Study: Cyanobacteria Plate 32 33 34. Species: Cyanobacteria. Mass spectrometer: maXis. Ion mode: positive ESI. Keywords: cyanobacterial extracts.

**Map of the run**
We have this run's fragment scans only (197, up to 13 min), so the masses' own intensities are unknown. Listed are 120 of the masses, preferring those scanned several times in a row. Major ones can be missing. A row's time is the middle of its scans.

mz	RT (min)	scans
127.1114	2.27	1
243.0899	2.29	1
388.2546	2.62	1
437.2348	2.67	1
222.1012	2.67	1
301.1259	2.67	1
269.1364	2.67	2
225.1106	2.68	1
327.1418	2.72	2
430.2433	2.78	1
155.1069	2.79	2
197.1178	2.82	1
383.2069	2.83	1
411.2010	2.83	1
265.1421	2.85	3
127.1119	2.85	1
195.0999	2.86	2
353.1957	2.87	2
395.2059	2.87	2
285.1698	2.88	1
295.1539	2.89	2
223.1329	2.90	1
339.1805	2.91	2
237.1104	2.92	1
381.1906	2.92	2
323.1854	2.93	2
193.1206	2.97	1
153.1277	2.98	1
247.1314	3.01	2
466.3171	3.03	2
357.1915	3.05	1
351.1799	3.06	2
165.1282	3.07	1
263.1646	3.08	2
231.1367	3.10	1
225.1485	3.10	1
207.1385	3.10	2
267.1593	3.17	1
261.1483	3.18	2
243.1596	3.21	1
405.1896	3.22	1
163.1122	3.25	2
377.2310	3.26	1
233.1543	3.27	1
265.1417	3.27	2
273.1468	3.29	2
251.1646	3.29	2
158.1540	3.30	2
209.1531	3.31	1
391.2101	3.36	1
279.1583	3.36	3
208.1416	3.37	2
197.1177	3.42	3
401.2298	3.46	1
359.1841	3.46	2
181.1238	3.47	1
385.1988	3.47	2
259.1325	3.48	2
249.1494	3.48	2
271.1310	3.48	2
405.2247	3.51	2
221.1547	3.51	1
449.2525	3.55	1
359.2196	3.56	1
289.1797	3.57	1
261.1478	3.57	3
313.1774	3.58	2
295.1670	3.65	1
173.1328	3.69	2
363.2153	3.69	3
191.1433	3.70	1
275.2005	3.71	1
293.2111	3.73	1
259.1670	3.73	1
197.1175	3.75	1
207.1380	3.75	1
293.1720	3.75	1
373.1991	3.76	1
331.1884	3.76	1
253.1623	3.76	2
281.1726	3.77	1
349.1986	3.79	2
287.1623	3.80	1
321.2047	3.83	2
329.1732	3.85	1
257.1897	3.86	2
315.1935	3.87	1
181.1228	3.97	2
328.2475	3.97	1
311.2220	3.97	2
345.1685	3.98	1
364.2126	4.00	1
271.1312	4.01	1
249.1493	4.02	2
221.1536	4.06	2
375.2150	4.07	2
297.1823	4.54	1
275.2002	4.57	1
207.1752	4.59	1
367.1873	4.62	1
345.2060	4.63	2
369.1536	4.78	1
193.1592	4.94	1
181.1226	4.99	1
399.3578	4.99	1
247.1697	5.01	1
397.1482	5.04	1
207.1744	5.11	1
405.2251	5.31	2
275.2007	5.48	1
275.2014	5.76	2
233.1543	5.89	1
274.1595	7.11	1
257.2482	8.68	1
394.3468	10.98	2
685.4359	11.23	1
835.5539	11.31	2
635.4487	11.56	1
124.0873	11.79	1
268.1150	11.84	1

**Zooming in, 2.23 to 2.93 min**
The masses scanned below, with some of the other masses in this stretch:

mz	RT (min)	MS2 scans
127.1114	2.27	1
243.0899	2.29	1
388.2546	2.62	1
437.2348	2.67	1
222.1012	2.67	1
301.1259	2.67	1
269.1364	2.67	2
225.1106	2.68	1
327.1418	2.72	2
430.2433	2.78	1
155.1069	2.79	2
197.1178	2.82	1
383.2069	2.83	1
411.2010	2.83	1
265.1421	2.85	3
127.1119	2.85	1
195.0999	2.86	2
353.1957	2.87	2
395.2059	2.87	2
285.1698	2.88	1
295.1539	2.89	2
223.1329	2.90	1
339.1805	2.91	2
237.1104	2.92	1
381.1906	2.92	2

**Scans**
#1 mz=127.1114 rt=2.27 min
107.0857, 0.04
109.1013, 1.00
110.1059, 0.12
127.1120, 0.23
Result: Likely formula C8H14O ([M+H]+, ion C8H15O+).
Assigned peaks:
- m/z 127.1120 C8H15O+ precursor
- m/z 109.1013 C8H13+ loss of H2O

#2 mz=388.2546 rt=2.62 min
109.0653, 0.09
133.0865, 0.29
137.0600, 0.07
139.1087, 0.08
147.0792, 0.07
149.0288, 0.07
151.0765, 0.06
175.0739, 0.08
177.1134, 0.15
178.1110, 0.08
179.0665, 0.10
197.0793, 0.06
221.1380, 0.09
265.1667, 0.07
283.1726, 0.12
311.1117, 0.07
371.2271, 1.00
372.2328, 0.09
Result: Best ion formula, uncertain: C16H38NO9+. Another ion of the same compound would help confirm this.
Assigned peaks:
- m/z 371.2271 C16H35O9+ loss of NH3
- m/z 137.0600 C8H9O2+
- m/z 109.0653 C7H9O+

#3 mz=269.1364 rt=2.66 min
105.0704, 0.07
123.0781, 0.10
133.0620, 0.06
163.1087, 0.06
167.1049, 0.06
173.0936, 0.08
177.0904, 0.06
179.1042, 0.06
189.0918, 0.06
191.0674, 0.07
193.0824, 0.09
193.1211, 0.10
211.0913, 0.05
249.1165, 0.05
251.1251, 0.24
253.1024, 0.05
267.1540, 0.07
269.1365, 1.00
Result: Best ion formula, uncertain: C12H22NaO5+.
Assigned peaks:
- m/z 269.1365 C12H22NaO5+ precursor
- m/z 251.1251 C12H20NaO4+ loss of H2O
- m/z 193.0824 C9H14NaO3+ loss of C3H8O2
- m/z 179.1042 C9H16NaO2+ loss of C3H6O3
- m/z 177.0904 C11H13O2+
- m/z 167.1049 C8H16NaO2+
- m/z 133.0620 C7H10NaO+
- m/z 105.0704 C8H9+

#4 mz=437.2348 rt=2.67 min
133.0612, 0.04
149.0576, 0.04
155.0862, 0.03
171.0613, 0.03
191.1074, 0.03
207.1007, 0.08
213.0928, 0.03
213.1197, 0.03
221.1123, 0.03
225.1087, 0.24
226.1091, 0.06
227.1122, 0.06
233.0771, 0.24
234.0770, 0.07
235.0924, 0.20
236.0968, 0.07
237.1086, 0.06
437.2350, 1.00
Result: [M+Na]+ of C18H38O10; best candidate, uncertain: Nonaethylene glycol, OCCOCCOCCOCCOCCOCCOCCOCCOCCO. Another ion of the same compound would help confirm this.
Assigned peaks:
- m/z 437.2350 C18H38NaO10+ precursor
- m/z 207.1007 C12H15O3+
- m/z 191.1074 C12H15O2+
- m/z 155.0862 C12H11+

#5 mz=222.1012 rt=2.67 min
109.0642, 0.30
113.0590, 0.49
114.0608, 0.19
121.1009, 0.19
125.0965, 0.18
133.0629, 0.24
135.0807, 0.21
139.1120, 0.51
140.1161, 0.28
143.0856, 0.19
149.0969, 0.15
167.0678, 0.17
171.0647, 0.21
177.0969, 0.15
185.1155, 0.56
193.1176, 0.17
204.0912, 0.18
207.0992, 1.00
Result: Losses from the precursor: H2O to 204.0912. Low-mass fragments fit 149.0969 C10H13O+, 143.0856 C11H11+.

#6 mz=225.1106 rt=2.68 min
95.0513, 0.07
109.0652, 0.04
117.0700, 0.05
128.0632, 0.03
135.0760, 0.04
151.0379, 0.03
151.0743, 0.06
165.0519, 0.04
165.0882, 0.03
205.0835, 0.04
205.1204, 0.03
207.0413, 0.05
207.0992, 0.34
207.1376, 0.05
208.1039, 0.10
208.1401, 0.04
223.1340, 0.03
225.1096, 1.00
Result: Losses from the precursor: H2O to 207.0992. Low-mass fragments fit 117.0700 C9H9+, 109.0652 C7H9O+.

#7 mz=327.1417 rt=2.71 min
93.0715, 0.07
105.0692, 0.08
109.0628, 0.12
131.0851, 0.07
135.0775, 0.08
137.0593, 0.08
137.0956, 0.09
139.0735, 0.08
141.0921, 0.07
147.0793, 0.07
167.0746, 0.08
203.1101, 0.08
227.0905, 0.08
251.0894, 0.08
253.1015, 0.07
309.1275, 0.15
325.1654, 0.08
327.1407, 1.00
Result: Best ion formula, uncertain: C14H24NaO7+.
Assigned peaks:
- m/z 327.1407 C14H24NaO7+ precursor
- m/z 251.0894 C11H16NaO5+ loss of C3H8O2
- m/z 227.0905 C11H15O5+
- m/z 147.0793 C10H11O+
- m/z 139.0735 C6H12NaO2+
- m/z 137.0956 C9H13O+
- m/z 137.0593 C8H9O2+
- m/z 131.0851 C10H11+
- m/z 109.0628 C5H10NaO+
- m/z 105.0692 C8H9+

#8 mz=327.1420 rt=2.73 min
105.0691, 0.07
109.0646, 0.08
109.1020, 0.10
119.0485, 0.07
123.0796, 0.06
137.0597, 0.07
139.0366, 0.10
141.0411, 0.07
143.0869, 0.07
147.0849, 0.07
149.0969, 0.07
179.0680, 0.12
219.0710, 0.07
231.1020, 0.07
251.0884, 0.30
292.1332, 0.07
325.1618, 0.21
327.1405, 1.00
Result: Best ion formula, uncertain: C14H24NaO7+. The call may need more than this one scan.
Assigned peaks:
- m/z 327.1405 C14H24NaO7+ precursor
- m/z 251.0884 C11H16NaO5+ loss of C3H8O2
- m/z 231.1020 C14H15O3+
- m/z 179.0680 C8H12NaO3+
- m/z 149.0969 C10H13O+
- m/z 139.0366 C5H8NaO3+
- m/z 137.0597 C8H9O2+
- m/z 119.0485 C8H7O+
- m/z 109.1020 C8H13+
- m/z 109.0646 C7H9O+
- m/z 105.0691 C8H9+

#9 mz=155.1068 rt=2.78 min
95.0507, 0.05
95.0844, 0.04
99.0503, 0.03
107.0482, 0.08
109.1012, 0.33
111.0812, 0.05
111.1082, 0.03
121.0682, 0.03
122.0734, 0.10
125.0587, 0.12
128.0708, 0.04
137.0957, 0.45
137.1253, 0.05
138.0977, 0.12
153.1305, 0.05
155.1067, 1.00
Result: Likely formula C9H14O2 ([M+H]+, ion C9H15O2+).
Assigned peaks:
- m/z 155.1067 C9H15O2+ precursor
- m/z 137.0957 C9H13O+ loss of H2O
- m/z 125.0587 C7H9O2+ loss of C2H6
- m/z 122.0734 C8H10O+•
- m/z 111.0812 C7H11O+ loss of C2H4O
- m/z 109.1012 C8H13+ loss of CH2O2
- m/z 107.0482 C7H7O+
- m/z 95.0844 C7H11+ loss of C2H4O2

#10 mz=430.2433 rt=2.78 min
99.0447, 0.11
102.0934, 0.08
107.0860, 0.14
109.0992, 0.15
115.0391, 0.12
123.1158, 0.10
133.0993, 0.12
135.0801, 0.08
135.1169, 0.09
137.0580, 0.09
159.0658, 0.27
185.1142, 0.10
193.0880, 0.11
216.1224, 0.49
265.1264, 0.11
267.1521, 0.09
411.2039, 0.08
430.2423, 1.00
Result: Low-mass fragments fit 135.1169 C10H15+, 115.0391 C5H7O3+, 107.0860 C8H11+, 99.0447 C5H7O2+.

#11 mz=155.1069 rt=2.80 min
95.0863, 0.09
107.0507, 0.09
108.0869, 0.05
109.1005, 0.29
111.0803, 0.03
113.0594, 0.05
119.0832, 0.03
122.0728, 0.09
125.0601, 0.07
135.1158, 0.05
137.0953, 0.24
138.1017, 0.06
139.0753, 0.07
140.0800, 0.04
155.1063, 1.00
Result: Likely formula C9H14O2 ([M+H]+, ion C9H15O2+). Class: Organooxygen compounds.
Candidates for C9H14O2 [M+H]+, with the chance of each:
- CC1=C(O)C(=O)CC(C)(C)C1 (49%)
- 2-hydroxy-3,4,4-trimethylcyclohex-2-en-1-one, CC1=C(O)C(=O)CCC1(C)C (8%)
- CC1=C(O)C(=O)C(C)(C)C1C (in silico) (4%)
- 3-hydroxy-2,4,6-trimethylcyclohex-2-en-1-one, CC1=C(O)C(C)CC(C)C1=O (3%)
- other (36%)
Assigned peaks:
- m/z 155.1063 C9H15O2+ precursor
- m/z 139.0753 C8H11O2+ loss of CH4
- m/z 137.0953 C9H13O+ loss of H2O
- m/z 125.0601 C7H9O2+ loss of C2H6
- m/z 122.0728 C8H10O+•
- m/z 113.0594 C6H9O2+ loss of C3H6
- m/z 111.0803 C7H11O+ loss of C2H4O
- m/z 109.1005 C8H13+ loss of CH2O2
- m/z 95.0863 C7H11+ loss of C2H4O2

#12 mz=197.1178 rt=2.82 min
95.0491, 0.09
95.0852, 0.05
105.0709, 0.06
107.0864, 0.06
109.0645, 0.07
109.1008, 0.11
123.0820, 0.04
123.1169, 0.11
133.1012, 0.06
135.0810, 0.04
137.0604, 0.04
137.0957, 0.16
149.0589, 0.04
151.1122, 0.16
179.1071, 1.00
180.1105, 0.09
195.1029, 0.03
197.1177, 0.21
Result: The ion is C11H17O3+.
Assigned peaks:
- m/z 197.1177 C11H17O3+ precursor
- m/z 179.1071 C11H15O2+ loss of H2O
- m/z 151.1122 C10H15O+ loss of CH2O2
- m/z 137.0957 C9H13O+ loss of C2H4O2
- m/z 123.1169 C9H15+ loss of C2H2O3
- m/z 109.1008 C8H13+ loss of C3H4O3
- m/z 109.0645 C7H9O+ loss of C4H8O2
- m/z 107.0864 C8H11+ loss of C3H6O3
- m/z 95.0852 C7H11+
- m/z 95.0491 C6H7O+

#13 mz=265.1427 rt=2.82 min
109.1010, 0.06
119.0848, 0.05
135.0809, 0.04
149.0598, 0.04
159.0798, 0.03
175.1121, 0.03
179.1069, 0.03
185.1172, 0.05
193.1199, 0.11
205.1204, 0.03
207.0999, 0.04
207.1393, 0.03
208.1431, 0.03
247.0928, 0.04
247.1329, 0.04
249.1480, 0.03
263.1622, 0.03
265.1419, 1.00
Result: Losses from the precursor: H2O to 247.1329, C2H4O2 to 205.1204, C6H10O4 to 119.0848. Low-mass fragments fit 119.0848 C9H11+, 109.1010 C8H13+.

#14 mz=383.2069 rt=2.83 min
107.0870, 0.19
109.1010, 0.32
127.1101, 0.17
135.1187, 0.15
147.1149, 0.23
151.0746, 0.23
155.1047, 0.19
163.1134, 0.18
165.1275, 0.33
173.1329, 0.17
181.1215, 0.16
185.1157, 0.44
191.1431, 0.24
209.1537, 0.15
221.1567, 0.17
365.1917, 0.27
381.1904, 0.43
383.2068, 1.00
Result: Best ion formula, uncertain: C20H31O7+. The call may need more than this one scan.

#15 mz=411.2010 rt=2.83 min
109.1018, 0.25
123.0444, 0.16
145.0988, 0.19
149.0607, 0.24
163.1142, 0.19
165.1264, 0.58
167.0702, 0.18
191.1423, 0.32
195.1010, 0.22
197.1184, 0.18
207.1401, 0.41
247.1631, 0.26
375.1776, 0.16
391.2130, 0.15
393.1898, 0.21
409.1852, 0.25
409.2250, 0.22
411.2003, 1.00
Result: Losses from the precursor: H2O to 393.1898, 2 H2O to 375.1776. Low-mass fragments fit 123.0444 C7H7O2+, 109.1018 C8H13+.

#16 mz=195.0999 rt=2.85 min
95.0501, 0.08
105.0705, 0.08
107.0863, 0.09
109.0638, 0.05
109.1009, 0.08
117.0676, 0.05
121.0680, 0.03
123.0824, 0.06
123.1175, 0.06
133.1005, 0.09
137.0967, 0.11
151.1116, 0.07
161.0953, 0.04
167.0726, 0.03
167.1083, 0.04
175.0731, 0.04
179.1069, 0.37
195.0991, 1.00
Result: Low-mass fragments fit 123.1175 C9H15+, 109.1009 C8H13+.

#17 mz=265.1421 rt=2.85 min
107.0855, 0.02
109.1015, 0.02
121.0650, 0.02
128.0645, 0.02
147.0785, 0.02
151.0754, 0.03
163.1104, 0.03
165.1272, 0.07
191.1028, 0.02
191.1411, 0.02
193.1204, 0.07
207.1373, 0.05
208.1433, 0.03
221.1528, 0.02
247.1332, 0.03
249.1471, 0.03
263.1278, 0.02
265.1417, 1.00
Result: Losses from the precursor: CO2 to 221.1528. Low-mass fragments fit 109.1015 C8H13+, 107.0855 C8H11+.

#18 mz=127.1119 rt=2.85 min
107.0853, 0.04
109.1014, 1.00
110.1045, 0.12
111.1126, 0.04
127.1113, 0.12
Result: Likely formula C8H14O ([M+H]+, ion C8H15O+).
Assigned peaks:
- m/z 127.1113 C8H15O+ precursor
- m/z 109.1014 C8H13+ loss of H2O

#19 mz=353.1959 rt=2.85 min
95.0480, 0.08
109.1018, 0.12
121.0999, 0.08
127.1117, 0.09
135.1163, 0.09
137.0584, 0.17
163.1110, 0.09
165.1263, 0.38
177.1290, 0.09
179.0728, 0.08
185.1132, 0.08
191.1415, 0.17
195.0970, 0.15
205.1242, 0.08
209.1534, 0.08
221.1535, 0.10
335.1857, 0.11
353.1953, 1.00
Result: Likely formula C19H28O6 ([M+H]+, ion C19H29O6+).

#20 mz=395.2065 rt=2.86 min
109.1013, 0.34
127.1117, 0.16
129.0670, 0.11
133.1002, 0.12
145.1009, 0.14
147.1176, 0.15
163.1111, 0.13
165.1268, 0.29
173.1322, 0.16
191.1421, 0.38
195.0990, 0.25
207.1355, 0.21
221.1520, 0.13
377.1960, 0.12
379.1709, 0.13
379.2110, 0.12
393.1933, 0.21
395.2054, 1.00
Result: Losses from the precursor: H2O to 377.1960. Low-mass fragments fit 173.1322 C13H17+, 147.1176 C11H15+, 109.1013 C8H13+. Tentative formulas, best first: C19H32NaO7+ 0.15.

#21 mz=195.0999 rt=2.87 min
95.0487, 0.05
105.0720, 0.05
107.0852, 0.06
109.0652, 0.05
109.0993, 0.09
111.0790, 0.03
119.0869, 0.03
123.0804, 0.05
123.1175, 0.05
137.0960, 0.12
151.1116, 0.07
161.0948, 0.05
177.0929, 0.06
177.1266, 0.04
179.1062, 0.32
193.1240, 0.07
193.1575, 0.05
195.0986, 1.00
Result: The ion is C9H16NaO3+. A better scan would help confirm this.

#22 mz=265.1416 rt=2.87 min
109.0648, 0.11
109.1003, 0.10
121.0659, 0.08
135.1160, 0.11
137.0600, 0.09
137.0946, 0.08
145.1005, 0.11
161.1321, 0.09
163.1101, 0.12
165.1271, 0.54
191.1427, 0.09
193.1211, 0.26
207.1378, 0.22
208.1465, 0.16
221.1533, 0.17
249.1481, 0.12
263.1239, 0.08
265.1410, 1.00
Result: Low-mass fragments fit 161.1321 C12H17+. Tentative formulas, best first: C13H22NaO4+ 0.13.

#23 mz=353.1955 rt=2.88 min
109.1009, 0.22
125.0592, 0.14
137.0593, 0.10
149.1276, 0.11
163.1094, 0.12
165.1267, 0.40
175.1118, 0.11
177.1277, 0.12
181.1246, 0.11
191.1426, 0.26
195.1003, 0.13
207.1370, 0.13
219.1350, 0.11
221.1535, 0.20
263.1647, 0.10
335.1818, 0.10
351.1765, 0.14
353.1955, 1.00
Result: Best ion formula, uncertain: C19H29O6+.
Assigned peaks:
- m/z 353.1955 C19H29O6+ precursor
- m/z 263.1647 C16H23O3+ loss of C3H6O3
- m/z 221.1535 C14H21O2+
- m/z 207.1370 C13H19O2+
- m/z 195.1003 C11H15O3+
- m/z 177.1277 C12H17O+
- m/z 175.1118 C12H15O+
- m/z 165.1267 C11H17O+
- m/z 137.0593 C8H9O2+
- m/z 125.0592 C7H9O2+
- m/z 109.1009 C8H13+

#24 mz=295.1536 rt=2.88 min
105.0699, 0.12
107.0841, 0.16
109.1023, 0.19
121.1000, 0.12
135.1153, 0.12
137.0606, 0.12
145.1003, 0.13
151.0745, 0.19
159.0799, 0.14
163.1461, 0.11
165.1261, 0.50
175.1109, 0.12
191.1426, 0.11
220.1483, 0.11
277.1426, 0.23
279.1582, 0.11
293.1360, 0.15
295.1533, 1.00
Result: Best ion formula, uncertain: C16H23O5+.
Assigned peaks:
- m/z 295.1533 C16H23O5+ precursor
- m/z 277.1426 C16H21O4+ loss of H2O
- m/z 175.1109 C12H15O+
- m/z 159.0799 C11H11O+
- m/z 151.0745 C9H11O2+
- m/z 137.0606 C8H9O2+
- m/z 105.0699 C8H9+

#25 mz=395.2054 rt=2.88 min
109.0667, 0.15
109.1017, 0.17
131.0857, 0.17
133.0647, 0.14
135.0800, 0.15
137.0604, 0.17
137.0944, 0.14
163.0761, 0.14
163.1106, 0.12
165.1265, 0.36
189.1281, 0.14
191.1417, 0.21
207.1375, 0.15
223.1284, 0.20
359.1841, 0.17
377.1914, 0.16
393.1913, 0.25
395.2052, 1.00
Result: Losses from the precursor: 2 H2O to 359.1841. Low-mass fragments fit 131.0857 C10H11+, 109.1017 C8H13+.

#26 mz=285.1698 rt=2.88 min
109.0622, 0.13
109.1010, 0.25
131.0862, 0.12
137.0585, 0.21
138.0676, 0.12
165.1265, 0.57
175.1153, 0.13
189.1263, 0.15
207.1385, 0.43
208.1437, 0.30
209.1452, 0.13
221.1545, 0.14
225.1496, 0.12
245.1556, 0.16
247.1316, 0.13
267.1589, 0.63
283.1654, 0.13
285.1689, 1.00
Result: [M+H]+ of C15H24O5; probably Dihydroartemisinin, CC1CCC2C(C)C(O)OC3OC4(C)CCC1C32OO4 or a near isomer.
Candidates for C15H24O5 [M+H]+, with the chance of each:
- Dihydroartemisinin, CC1CCC2C(C)C(O)OC3OC4(C)CCC1C32OO4 (45%)
- CC1CCC2C(C)C(O)OC3OCC4(C)CC1C32OO4 (11%)
- CC1CCC2C(C)(O)COC3OC4(C)CCC1C32OO4 (10%)
- CC1CCC2C(C)(CO)OC3OC4(C)CCC1C32OO4 (8%)
- CC1C2CCCC3CCC4(C)OOC32C(O4)OC1(C)O (5%)
- other (21%)
Assigned peaks:
- m/z 267.1589 C15H23O4+ loss of H2O
- m/z 225.1496 C13H21O3+ loss of C2H4O2
- m/z 221.1545 C14H21O2+ loss of CH2O2 + H2O
- m/z 207.1385 C13H19O2+ loss of C2H6O3
- m/z 189.1263 C13H17O+
- m/z 165.1265 C11H17O+
- m/z 138.0676 C8H10O2+•
- m/z 131.0862 C10H11+
- m/z 109.1010 C8H13+

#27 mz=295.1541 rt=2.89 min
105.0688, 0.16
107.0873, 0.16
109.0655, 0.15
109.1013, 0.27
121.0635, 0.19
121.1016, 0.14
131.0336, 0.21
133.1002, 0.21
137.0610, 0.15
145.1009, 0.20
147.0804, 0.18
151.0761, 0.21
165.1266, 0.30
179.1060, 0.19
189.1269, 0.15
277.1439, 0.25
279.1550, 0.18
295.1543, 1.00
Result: Likely formula C16H22O5 ([M+H]+, ion C16H23O5+).
Assigned peaks:
- m/z 295.1543 C16H23O5+ precursor
- m/z 277.1439 C16H21O4+ loss of H2O
- m/z 189.1269 C13H17O+
- m/z 179.1060 C11H15O2+
- m/z 165.1266 C11H17O+
- m/z 151.0761 C9H11O2+
- m/z 147.0804 C10H11O+
- m/z 131.0336 C5H7O4+
- m/z 109.1013 C8H13+
- m/z 109.0655 C7H9O+
- m/z 105.0688 C8H9+

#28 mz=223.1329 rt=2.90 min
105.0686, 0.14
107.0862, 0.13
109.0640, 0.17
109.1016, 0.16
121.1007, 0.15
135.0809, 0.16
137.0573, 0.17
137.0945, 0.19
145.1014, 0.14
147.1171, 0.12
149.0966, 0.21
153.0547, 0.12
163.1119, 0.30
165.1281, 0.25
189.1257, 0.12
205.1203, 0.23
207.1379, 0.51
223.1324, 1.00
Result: The ion is C13H19O3+.
Assigned peaks:
- m/z 223.1324 C13H19O3+ precursor
- m/z 165.1281 C11H17O+ loss of C2H2O2
- m/z 153.0547 C8H9O3+ loss of C5H10
- m/z 149.0966 C10H13O+ loss of C3H6O2
- m/z 147.1171 C11H15+ loss of C2H4O3
- m/z 109.1016 C8H13+
- m/z 109.0640 C7H9O+
- m/z 107.0862 C8H11+

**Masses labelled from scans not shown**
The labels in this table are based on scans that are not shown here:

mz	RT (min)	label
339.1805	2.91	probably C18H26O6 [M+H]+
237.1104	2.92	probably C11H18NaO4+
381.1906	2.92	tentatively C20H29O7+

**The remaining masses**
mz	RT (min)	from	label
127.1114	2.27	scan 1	probably C8H14O [M+H]+
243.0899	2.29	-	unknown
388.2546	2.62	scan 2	tentatively C16H38NO9+
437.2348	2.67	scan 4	tentatively Nonaethylene glycol, C18H38O10 [M+Na]+, usually a lab contaminant
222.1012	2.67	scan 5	unknown
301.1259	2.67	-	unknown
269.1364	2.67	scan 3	tentatively C12H22NaO5+
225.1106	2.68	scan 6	unknown
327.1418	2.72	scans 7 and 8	tentatively C14H24NaO7+
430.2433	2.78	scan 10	unknown
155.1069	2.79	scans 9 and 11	probably C9H14O2 [M+H]+
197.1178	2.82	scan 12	C11H17O3+
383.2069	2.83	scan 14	tentatively C20H31O7+
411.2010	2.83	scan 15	unknown
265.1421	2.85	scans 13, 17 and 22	unknown
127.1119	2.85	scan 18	probably C8H14O [M+H]+
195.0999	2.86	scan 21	probably C9H16NaO3+
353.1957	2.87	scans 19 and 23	probably C19H28O6 [M+H]+
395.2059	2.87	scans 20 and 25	unknown
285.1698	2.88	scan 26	likely Dihydroartemisinin or an isomer, C15H24O5 [M+H]+
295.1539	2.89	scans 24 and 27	probably C16H22O5 [M+H]+
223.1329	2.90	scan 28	C13H19O3+